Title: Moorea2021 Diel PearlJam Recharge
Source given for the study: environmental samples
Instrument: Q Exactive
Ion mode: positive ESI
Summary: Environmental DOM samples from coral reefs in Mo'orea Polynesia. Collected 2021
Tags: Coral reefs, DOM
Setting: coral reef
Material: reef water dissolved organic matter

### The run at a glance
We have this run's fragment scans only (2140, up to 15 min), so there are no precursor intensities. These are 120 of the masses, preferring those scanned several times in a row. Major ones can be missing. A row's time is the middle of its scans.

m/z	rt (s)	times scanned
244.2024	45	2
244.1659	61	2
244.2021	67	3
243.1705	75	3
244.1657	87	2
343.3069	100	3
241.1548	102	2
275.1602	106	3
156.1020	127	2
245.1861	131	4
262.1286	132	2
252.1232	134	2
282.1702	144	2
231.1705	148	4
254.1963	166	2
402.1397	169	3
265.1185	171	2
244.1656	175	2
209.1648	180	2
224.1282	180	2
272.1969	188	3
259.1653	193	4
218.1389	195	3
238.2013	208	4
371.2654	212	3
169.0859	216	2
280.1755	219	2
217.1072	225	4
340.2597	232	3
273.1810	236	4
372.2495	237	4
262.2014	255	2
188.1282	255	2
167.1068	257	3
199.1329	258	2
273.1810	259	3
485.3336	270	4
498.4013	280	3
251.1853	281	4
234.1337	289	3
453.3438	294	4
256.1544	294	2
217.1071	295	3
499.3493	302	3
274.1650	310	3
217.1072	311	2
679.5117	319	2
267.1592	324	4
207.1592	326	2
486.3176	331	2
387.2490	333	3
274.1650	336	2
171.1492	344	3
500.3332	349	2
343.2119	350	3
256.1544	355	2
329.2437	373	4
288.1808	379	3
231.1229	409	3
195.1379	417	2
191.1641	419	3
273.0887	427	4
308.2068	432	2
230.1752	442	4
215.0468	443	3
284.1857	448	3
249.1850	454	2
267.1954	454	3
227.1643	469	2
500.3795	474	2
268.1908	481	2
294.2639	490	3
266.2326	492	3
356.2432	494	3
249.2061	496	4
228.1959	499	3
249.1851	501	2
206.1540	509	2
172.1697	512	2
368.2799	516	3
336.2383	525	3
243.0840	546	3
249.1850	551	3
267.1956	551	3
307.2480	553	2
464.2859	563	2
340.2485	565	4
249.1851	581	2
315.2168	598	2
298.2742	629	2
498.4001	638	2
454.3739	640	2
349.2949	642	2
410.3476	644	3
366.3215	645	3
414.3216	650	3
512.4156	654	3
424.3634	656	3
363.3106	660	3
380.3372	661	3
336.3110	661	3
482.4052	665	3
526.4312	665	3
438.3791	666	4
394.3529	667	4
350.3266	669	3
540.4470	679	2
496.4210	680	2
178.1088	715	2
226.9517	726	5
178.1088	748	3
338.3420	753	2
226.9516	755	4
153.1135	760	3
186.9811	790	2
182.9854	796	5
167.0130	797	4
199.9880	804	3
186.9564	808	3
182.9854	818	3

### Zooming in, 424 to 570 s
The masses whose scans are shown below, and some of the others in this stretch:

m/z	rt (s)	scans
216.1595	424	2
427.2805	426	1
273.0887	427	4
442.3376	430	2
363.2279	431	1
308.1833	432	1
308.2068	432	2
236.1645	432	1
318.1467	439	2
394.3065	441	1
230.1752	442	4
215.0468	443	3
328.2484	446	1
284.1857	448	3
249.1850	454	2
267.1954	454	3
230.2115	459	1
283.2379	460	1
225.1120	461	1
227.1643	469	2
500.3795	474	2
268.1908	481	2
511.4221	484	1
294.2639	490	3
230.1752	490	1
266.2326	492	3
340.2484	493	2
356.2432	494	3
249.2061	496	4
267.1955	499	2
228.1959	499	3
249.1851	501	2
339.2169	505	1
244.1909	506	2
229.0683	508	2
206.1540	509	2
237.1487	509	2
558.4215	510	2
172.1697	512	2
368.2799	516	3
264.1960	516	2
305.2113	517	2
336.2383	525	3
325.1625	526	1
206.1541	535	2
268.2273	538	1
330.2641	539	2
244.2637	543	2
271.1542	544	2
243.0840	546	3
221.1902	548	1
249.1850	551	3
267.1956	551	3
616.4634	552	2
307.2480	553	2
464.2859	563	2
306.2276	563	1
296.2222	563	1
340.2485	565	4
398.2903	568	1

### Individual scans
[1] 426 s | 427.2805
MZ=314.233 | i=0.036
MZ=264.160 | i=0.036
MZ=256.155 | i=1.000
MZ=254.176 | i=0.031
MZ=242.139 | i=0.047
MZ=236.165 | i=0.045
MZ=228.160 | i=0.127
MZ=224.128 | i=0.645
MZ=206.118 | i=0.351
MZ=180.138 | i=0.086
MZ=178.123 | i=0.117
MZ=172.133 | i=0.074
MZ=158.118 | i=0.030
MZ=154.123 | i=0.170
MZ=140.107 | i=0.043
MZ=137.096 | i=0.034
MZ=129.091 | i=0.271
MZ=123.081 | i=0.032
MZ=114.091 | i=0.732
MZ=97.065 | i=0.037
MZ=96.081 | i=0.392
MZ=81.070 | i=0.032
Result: Ion C22H39N2O6+, likely [M+H]+ of C22H38N2O6; structure open. Class: Carboxylic acids and derivatives.
Peak formulas, by exact mass:
256.155 C13H22NO4+
242.139 C12H20NO4+
236.165 C14H22NO2+
228.160 C12H22NO3+
224.128 C12H18NO3+
206.118 C12H16NO2+
180.138 C11H18NO+
178.123 C11H16NO+
172.133 C9H18NO2+
154.123 C9H16NO+
140.107 C8H14NO+
129.091 C7H13O2+
114.091 C6H12NO+
96.081 C6H10N+

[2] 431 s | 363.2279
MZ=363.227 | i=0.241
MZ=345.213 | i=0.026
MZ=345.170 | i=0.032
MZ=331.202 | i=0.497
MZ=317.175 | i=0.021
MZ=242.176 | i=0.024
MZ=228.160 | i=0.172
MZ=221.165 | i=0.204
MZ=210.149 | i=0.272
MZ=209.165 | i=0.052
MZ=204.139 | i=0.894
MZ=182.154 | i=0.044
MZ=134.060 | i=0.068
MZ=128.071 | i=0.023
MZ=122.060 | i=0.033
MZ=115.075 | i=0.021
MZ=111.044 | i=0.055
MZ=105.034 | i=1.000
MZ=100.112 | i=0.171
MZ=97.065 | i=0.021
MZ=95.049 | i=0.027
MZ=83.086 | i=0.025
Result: Ion C20H31N2O4+, likely [M+H]+ of C20H30N2O4; structure open. Class: Benzene and substituted derivatives.
Peak formulas, by exact mass:
363.227 precursor
331.202 C19H27N2O3+ loss of CH4O
228.160 C12H22NO3+
221.165 C13H21N2O+
210.149 C12H20NO2+
209.165 C12H21N2O+
204.139 C13H18NO+
182.154 C11H20NO+
134.060 C8H8NO+
111.044 C6H7O2+
105.034 C7H5O+
100.112 C6H14N+

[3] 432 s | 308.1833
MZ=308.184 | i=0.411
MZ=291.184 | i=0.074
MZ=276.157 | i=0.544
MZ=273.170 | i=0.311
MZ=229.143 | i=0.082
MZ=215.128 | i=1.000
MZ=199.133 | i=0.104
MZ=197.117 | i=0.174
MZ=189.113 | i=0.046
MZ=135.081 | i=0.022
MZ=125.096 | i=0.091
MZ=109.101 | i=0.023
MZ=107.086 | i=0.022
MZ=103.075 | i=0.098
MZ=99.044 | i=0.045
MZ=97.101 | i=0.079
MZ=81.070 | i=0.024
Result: Ion formula C15H27NNaO4+; adduct and structure open. Another ion of the same compound would help confirm this.
Peak formulas, by exact mass:
308.184 precursor
276.157 C14H23NNaO3+ loss of CH4O
229.143 C12H21O4+ loss of C3H6NNa
215.128 C11H19O4+ loss of C4H8NNa
199.133 C11H19O3+
197.117 C11H17O3+
189.113 C9H17O4+
125.096 C8H13O+
103.075 C5H11O2+
99.044 C5H7O2+
97.101 C7H13+

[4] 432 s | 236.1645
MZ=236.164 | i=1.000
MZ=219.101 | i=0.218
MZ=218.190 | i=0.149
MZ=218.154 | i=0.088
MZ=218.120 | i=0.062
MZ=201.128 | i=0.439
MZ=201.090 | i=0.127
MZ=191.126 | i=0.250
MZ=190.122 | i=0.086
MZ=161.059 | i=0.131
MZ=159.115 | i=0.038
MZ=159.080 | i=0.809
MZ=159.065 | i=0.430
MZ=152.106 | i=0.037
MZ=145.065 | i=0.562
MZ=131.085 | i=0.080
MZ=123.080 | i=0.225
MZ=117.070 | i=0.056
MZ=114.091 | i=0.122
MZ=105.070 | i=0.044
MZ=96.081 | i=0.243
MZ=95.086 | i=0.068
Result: Ion formula C14H22NO2+; adduct and structure open.
Peak formulas, by exact mass:
236.164 precursor
218.154 C14H20NO+ loss of H2O
201.128 C14H17O+ loss of H2O + NH3
190.122 C12H16NO+ loss of C2H6O
159.080 C11H11O+
152.106 C9H14NO+ loss of C5H8O
131.085 C10H11+
123.080 C8H11O+
117.070 C9H9+
114.091 C6H12NO+
105.070 C8H9+
96.081 C6H10N+
95.086 C7H11+

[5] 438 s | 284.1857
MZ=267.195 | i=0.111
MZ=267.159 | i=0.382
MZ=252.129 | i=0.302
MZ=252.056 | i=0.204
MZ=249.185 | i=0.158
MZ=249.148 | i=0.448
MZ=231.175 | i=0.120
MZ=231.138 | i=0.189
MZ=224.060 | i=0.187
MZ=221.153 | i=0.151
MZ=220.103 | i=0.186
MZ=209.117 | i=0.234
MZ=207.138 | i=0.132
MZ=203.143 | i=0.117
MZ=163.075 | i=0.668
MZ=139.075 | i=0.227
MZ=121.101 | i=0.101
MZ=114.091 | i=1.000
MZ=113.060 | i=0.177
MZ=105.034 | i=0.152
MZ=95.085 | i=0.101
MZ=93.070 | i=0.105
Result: Ion formula C15H26NO4+; adduct and structure open.
Peak formulas, by exact mass:
267.159 C15H23O4+ loss of NH3
249.148 C15H21O3+ loss of H2O + NH3
231.138 C15H19O2+ loss of 2 H2O + NH3
221.153 C14H21O2+ loss of CH5NO2
209.117 C12H17O3+ loss of C3H9NO
207.138 C13H19O2+ loss of C2H7NO2
203.143 C14H19O+
139.075 C8H11O2+
121.101 C9H13+
113.060 C6H9O2+
105.034 C7H5O+
95.085 C7H11+
93.070 C7H9+

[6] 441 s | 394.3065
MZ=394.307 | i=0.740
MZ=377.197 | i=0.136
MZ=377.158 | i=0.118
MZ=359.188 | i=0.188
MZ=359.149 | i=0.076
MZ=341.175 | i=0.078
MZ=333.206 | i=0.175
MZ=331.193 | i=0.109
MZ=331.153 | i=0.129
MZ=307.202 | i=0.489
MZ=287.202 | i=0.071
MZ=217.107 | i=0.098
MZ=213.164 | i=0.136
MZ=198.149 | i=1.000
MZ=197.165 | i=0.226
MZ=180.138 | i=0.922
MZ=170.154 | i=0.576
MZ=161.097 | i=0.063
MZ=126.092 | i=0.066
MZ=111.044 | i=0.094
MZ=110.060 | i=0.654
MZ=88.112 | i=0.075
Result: Ion formula C22H40N3O3+; adduct and structure open.
Peak formulas, by exact mass:
394.307 precursor
307.202 C17H27N2O3+ loss of C5H13N
213.164 C16H21+
198.149 C11H20NO2+
197.165 C11H21N2O+
180.138 C11H18NO+
170.154 C10H20NO+
161.097 C11H13O+
126.092 C7H12NO+
111.044 C6H7O2+
110.060 C6H8NO+
88.112 C5H14N+

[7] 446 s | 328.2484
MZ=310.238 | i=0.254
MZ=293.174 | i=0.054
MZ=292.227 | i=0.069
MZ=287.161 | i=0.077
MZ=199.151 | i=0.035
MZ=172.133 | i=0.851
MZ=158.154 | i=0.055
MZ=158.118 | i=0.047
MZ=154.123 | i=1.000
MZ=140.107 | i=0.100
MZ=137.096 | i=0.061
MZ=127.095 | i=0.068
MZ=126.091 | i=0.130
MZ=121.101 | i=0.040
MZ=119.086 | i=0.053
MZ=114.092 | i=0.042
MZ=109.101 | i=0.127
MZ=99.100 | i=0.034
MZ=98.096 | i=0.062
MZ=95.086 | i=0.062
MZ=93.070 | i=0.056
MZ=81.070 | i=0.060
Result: Ion C18H34NO4+, likely [M+H]+ of C18H33NO4; structure open.
Peak formulas, by exact mass:
310.238 C18H32NO3+ loss of H2O
292.227 C18H30NO2+ loss of 2 H2O
172.133 C9H18NO2+
158.154 C9H20NO+
158.118 C8H16NO2+
154.123 C9H16NO+
140.107 C8H14NO+
137.096 C9H13O+
126.091 C7H12NO+
119.086 C9H11+
114.092 C6H12NO+
109.101 C8H13+
98.096 C6H12N+
95.086 C7H11+
93.070 C7H9+
81.070 C6H9+

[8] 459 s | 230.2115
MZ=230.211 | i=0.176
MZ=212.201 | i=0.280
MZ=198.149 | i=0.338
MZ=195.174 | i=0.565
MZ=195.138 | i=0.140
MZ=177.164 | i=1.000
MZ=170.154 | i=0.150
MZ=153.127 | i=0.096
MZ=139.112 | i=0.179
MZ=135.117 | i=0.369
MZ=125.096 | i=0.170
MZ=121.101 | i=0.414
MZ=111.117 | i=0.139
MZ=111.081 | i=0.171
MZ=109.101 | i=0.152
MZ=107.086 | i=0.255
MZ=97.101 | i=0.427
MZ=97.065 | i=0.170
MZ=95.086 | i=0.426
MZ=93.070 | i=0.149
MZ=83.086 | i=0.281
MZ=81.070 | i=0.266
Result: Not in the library, but it fragments like delta-Tridecalactone (CCCCCCCCC1CCCC(=O)O1) offset by +17.0265 = +H3N. That gives C13H28NO2+. The scaffold is a hypothesis.
Peak formulas, by exact mass:
230.211 precursor
212.201 C13H26NO+ loss of H2O
195.174 C13H23O+ loss of H2O + NH3
177.164 C13H21+ loss of 2 H2O + NH3
170.154 C10H20NO+ loss of C3H8O
153.127 C10H17O+
135.117 C10H15+
125.096 C8H13O+
121.101 C9H13+
111.117 C8H15+
109.101 C8H13+
107.086 C8H11+
97.101 C7H13+
95.086 C7H11+
93.070 C7H9+
83.086 C6H11+
81.070 C6H9+

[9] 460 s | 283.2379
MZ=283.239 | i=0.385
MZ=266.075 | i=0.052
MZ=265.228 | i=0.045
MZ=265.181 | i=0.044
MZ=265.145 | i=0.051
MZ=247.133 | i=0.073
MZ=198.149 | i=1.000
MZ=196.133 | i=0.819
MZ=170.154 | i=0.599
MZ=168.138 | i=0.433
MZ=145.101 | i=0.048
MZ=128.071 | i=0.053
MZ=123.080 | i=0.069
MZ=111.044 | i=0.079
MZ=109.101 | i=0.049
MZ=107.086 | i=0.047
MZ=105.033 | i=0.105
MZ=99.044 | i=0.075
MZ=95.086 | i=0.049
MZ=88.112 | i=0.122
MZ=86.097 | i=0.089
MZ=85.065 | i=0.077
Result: Ion formula C16H31N2O2+; adduct and structure open.
Peak formulas, by exact mass:
283.239 precursor
265.228 C16H29N2O+ loss of H2O
198.149 C11H20NO2+ loss of C5H11N
196.133 C11H18NO2+ loss of C5H13N
170.154 C10H20NO+
168.138 C10H18NO+
145.101 C11H13+
128.071 C6H10NO2+
123.080 C8H11O+
111.044 C6H7O2+
109.101 C8H13+
107.086 C8H11+
105.033 C7H5O+
99.044 C5H7O2+
95.086 C7H11+
88.112 C5H14N+
86.097 C5H12N+
85.065 C5H9O+

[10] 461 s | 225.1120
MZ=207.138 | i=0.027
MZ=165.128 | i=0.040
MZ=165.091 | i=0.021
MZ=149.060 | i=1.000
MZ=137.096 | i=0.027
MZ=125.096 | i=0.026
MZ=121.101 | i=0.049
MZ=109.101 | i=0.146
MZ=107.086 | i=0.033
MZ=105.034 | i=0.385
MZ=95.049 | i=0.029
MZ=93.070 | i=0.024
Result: Ion C12H17O4+, likely [M+H]+ of C12H16O4; structure open. Class: Benzene and substituted derivatives.
Ranked candidates for C12H16O4 [M+H]+:
2-(2-methoxyethoxy)ethyl benzoate, COCCOCCOC(=O)c1ccccc1 0.48
none of these 0.52
Peak formulas, by exact mass:
149.060 C9H9O2+ loss of C3H8O2
121.101 C9H13+
109.101 C8H13+
105.034 C7H5O+

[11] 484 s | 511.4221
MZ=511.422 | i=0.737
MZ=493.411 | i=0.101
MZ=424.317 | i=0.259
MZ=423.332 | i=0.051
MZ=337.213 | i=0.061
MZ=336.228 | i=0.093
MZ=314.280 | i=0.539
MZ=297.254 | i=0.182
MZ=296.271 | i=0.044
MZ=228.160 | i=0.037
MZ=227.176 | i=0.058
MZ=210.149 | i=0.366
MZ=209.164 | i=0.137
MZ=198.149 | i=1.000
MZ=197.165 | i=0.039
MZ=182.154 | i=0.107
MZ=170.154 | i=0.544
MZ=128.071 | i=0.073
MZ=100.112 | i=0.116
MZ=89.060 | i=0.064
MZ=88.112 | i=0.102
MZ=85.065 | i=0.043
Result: Ion C28H55N4O4+, likely [M+H]+ of C28H54N4O4; structure open.
Ranked candidates for C28H54N4O4 [M+H]+:
CCCCCNC(=O)CCCCC(=O)NCCCCCCNC(=O)CCCCC(=O)NCCCCC (in silico) 0.17
none of these 0.83
Peak formulas, by exact mass:
511.422 precursor
493.411 C28H53N4O3+ loss of H2O
424.317 C23H42N3O4+ loss of C5H13N
314.280 C17H36N3O2+
297.254 C17H33N2O2+
296.271 C17H34N3O+
227.176 C12H23N2O2+
210.149 C12H20NO2+
209.164 C12H21N2O+
198.149 C11H20NO2+
182.154 C11H20NO+
170.154 C10H20NO+
128.071 C6H10NO2+
100.112 C6H14N+
88.112 C5H14N+
85.065 C5H9O+

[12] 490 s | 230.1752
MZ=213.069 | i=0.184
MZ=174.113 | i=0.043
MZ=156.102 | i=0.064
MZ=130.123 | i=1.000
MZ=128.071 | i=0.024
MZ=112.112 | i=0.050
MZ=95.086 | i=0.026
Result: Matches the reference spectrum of Icaridin. Formula C12H23NO3, ion [M+H]+, structure CCC(C)OC(=O)N1CCCCC1CCO.
Peak formulas, by exact mass:
174.113 C8H16NO3+ loss of C4H8
156.102 C8H14NO2+ loss of C4H10O
130.123 C7H16NO+
128.071 C6H10NO2+
112.112 C7H14N+
95.086 C7H11+

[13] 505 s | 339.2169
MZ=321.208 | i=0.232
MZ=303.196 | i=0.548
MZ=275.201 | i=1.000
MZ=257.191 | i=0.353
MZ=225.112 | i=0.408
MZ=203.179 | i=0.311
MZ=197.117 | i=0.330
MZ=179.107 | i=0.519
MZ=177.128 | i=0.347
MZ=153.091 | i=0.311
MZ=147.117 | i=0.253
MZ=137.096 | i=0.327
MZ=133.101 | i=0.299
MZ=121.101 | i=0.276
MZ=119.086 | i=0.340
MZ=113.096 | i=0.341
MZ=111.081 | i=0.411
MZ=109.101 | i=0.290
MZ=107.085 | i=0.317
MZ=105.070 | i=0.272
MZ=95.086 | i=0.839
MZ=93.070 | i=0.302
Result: Ion formula C19H31O5+; adduct and structure open.
Peak formulas, by exact mass:
303.196 C19H27O3+ loss of 2 H2O
275.201 C18H27O2+ loss of CH2O2 + H2O
257.191 C18H25O+
225.112 C12H17O4+
203.179 C15H23+
197.117 C11H17O3+
179.107 C11H15O2+
177.128 C12H17O+
153.091 C9H13O2+
147.117 C11H15+
137.096 C9H13O+
133.101 C10H13+
121.101 C9H13+
119.086 C9H11+
113.096 C7H13O+
111.081 C7H11O+
109.101 C8H13+
107.085 C8H11+
105.070 C8H9+
95.086 C7H11+
93.070 C7H9+

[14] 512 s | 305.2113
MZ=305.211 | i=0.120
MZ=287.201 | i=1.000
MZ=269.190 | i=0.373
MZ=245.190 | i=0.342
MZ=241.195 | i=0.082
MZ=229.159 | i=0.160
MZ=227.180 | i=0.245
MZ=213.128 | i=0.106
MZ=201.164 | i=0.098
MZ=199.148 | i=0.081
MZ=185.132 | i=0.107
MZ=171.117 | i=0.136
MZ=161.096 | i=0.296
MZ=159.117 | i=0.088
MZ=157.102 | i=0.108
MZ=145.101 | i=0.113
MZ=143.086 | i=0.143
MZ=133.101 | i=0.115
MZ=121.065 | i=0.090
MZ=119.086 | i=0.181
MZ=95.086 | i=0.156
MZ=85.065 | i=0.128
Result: Level 3: related to the [M+H-H2O]+ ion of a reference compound, CC(CCC(=O)O)C1CCC2C3CC(=O)C4CC(O)CCC4(C)C3CCC12C, with -C5H8 (-68.0626 Da). That gives C19H29O3+. The scaffold is a hypothesis.
Peak formulas, by exact mass:
305.211 precursor
287.201 C19H27O2+ loss of H2O
269.190 C19H25O+ loss of 2 H2O
241.195 C18H25+ loss of CH2O2 + H2O
229.159 C16H21O+ loss of C3H8O2
227.180 C17H23+ loss of C2H6O3
201.164 C15H21+
199.148 C15H19+
185.132 C14H17+
171.117 C13H15+
161.096 C11H13O+
159.117 C12H15+
157.102 C12H13+
145.101 C11H13+
143.086 C11H11+
133.101 C10H13+
119.086 C9H11+
95.086 C7H11+

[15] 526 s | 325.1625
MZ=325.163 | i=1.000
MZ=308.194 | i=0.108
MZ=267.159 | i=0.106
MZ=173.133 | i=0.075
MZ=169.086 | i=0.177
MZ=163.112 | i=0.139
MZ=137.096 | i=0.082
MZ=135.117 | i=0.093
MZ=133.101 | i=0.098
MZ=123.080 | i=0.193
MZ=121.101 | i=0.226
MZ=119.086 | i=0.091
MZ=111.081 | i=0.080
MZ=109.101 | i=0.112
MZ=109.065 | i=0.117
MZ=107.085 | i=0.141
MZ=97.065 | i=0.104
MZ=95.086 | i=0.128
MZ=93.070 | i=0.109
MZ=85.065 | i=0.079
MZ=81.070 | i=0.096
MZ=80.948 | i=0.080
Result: Ion C15H26NaO6+, likely [M+Na]+ of C15H26O6; structure open. Another ion of the same compound would help confirm this.
Peak formulas, by exact mass:
325.163 precursor
267.159 C15H23O4+
173.133 C13H17+
169.086 C9H13O3+
163.112 C11H15O+
137.096 C9H13O+
135.117 C10H15+
133.101 C10H13+
123.080 C8H11O+
121.101 C9H13+
119.086 C9H11+
111.081 C7H11O+
109.101 C8H13+
109.065 C7H9O+
107.085 C8H11+
97.065 C6H9O+
95.086 C7H11+
93.070 C7H9+
85.065 C5H9O+
81.070 C6H9+

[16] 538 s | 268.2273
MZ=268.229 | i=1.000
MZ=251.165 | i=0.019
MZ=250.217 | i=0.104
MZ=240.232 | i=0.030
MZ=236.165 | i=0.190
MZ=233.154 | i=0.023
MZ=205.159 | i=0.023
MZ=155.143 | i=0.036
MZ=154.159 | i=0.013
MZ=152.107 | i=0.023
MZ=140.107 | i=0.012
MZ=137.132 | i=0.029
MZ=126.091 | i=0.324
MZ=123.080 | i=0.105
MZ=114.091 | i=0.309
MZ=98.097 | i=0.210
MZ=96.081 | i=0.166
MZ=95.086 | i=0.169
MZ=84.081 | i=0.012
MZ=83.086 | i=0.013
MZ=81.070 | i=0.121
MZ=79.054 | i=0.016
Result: Ion formula C16H30NO2+; adduct and structure open.
Peak formulas, by exact mass:
268.229 precursor
250.217 C16H28NO+ loss of H2O
240.232 C15H30NO+ loss of CO
205.159 C14H21O+
155.143 C10H19O+
154.159 C10H20N+
152.107 C9H14NO+
137.132 C10H17+
126.091 C7H12NO+
123.080 C8H11O+
114.091 C6H12NO+
98.097 C6H12N+
96.081 C6H10N+
95.086 C7H11+
81.070 C6H9+
79.054 C6H7+

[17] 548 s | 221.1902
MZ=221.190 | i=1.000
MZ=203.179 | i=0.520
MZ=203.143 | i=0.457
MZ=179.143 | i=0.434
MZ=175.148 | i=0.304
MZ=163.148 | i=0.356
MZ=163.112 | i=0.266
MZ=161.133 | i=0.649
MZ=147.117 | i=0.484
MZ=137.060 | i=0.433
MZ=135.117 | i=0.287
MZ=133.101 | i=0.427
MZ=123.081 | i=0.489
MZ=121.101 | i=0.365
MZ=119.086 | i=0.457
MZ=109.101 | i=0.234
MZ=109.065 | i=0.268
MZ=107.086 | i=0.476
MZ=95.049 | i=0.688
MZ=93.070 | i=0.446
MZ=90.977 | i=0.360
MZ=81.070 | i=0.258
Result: Ion formula C15H25O+; adduct and structure open.
Peak formulas, by exact mass:
221.190 precursor
203.179 C15H23+ loss of H2O
179.143 C12H19O+ loss of C3H6
175.148 C13H19+ loss of C2H6O
163.148 C12H19+ loss of C3H6O
163.112 C11H15O+ loss of C4H10
161.133 C12H17+ loss of C3H8O
147.117 C11H15+ loss of C4H10O
135.117 C10H15+ loss of C5H10O
133.101 C10H13+ loss of C5H12O
123.081 C8H11O+ loss of C7H14
121.101 C9H13+
119.086 C9H11+
109.101 C8H13+
109.065 C7H9O+
107.086 C8H11+
95.049 C6H7O+
93.070 C7H9+
81.070 C6H9+

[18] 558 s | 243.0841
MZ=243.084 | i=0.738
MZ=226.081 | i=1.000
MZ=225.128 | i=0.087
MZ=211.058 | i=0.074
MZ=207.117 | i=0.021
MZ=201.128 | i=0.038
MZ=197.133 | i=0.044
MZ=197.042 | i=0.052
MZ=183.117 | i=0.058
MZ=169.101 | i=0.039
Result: Ion formula C15H15OS+; adduct and structure open.
Peak formulas, by exact mass:
243.084 precursor
226.081 C15H14S+•
211.058 C14H11S+ loss of CH4O
197.042 C13H9S+ loss of C2H6O
183.117 C14H15+ loss of COS

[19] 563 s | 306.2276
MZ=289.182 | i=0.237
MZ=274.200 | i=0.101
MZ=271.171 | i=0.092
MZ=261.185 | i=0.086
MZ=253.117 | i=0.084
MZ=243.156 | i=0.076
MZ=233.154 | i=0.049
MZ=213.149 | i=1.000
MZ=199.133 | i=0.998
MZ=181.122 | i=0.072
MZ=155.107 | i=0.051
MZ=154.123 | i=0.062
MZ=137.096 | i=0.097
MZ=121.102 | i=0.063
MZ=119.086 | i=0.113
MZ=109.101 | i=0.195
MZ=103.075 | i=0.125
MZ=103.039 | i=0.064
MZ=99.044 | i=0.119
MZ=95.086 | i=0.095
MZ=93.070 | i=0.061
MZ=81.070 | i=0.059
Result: Ion formula C15H32NO5+; adduct and structure open. Another ion of the same compound would help confirm this.
Peak formulas, by exact mass:
213.149 C12H21O3+
155.107 C9H15O2+
154.123 C9H16NO+
137.096 C9H13O+
121.102 C9H13+
119.086 C9H11+
109.101 C8H13+
103.075 C5H11O2+
103.039 C4H7O3+
99.044 C5H7O2+
95.086 C7H11+
93.070 C7H9+
81.070 C6H9+

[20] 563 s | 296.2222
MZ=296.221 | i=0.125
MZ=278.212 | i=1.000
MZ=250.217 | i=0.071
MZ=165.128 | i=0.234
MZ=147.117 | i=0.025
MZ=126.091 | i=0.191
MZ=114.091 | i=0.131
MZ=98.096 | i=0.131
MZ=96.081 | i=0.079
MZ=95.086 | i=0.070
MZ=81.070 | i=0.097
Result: Ion formula C17H30NO3+; adduct and structure open.
Peak formulas, by exact mass:
296.221 precursor
278.212 C17H28NO2+ loss of H2O
250.217 C16H28NO+ loss of CH2O2
165.128 C11H17O+
126.091 C7H12NO+
114.091 C6H12NO+
98.096 C6H12N+
96.081 C6H10N+
95.086 C7H11+
81.070 C6H9+

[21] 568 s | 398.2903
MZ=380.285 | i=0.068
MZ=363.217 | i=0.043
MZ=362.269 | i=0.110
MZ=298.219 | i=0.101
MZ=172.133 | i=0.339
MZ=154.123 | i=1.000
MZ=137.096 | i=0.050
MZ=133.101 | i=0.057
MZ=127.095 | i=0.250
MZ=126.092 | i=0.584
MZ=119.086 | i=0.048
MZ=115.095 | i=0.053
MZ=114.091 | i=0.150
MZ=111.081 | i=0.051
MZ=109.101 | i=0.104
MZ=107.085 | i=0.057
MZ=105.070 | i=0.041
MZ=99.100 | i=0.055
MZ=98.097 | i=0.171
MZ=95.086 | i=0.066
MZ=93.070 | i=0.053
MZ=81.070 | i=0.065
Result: Best ion formula, uncertain: C22H40NO5+. The call may need more than this one scan.
Peak formulas, by exact mass:
362.269 C22H36NO3+ loss of 2 H2O
172.133 C9H18NO2+
154.123 C9H16NO+
137.096 C9H13O+
133.101 C10H13+
126.092 C7H12NO+
119.086 C9H11+
114.091 C6H12NO+
111.081 C7H11O+
109.101 C8H13+
107.085 C8H11+
105.070 C8H9+
98.097 C6H12N+
95.086 C7H11+
93.070 C7H9+
81.070 C6H9+

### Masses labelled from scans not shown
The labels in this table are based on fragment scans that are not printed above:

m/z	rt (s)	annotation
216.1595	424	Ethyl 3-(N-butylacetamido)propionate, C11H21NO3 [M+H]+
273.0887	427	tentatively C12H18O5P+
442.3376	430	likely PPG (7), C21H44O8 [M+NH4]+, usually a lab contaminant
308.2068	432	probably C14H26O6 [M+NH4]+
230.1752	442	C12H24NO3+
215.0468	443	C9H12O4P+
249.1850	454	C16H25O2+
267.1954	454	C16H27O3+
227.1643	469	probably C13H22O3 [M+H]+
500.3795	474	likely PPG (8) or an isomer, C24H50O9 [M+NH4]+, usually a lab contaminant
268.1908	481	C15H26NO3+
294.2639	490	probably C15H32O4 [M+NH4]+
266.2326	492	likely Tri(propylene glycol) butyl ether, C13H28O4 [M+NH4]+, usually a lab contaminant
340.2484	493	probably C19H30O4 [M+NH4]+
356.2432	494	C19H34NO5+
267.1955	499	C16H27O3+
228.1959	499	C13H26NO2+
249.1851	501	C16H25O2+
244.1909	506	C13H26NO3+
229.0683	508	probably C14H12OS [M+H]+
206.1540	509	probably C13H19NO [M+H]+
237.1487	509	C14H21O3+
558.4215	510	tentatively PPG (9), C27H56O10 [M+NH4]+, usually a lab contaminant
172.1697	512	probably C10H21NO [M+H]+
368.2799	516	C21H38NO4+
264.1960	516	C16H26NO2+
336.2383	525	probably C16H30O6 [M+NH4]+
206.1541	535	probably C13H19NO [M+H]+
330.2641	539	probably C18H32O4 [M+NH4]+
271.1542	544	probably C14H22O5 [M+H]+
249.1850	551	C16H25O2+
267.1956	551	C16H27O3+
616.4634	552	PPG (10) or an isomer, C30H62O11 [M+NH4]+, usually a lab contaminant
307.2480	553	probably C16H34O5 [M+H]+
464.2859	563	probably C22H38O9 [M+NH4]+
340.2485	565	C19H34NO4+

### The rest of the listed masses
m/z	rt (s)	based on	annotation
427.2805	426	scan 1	probably C22H38N2O6 [M+H]+
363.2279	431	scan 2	probably C20H30N2O4 [M+H]+
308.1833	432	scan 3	probably C15H27NNaO4+
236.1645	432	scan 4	C14H22NO2+
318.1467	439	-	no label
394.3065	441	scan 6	C22H40N3O3+
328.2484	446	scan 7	probably C18H33NO4 [M+H]+
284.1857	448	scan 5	C15H26NO4+
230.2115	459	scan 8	C13H28NO2+
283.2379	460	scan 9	C16H31N2O2+
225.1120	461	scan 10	probably C12H16O4 [M+H]+
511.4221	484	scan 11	probably C28H54N4O4 [M+H]+
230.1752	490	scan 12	putatively Icaridin, C12H23NO3 [M+H]+
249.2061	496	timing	probably [M+H]+ of the molecule that gives 266.2326 (likely Tri(propylene glycol) butyl ether), usually a lab contaminant
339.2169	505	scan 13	C19H31O5+
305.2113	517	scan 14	C19H29O3+
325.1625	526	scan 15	probably C15H26O6 [M+Na]+
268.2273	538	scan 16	C16H30NO2+
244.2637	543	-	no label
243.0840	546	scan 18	C15H15OS+
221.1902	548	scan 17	C15H25O+
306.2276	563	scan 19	probably C15H32NO5+
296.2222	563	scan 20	C17H30NO3+
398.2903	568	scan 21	tentatively C22H40NO5+

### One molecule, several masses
- At 492 s, 2 masses probably come from one molecule, likely Tri(propylene glycol) butyl ether (C13H28O4), usually a lab contaminant: 266.2326 [M+NH4]+ and 249.2061 [M+H]+.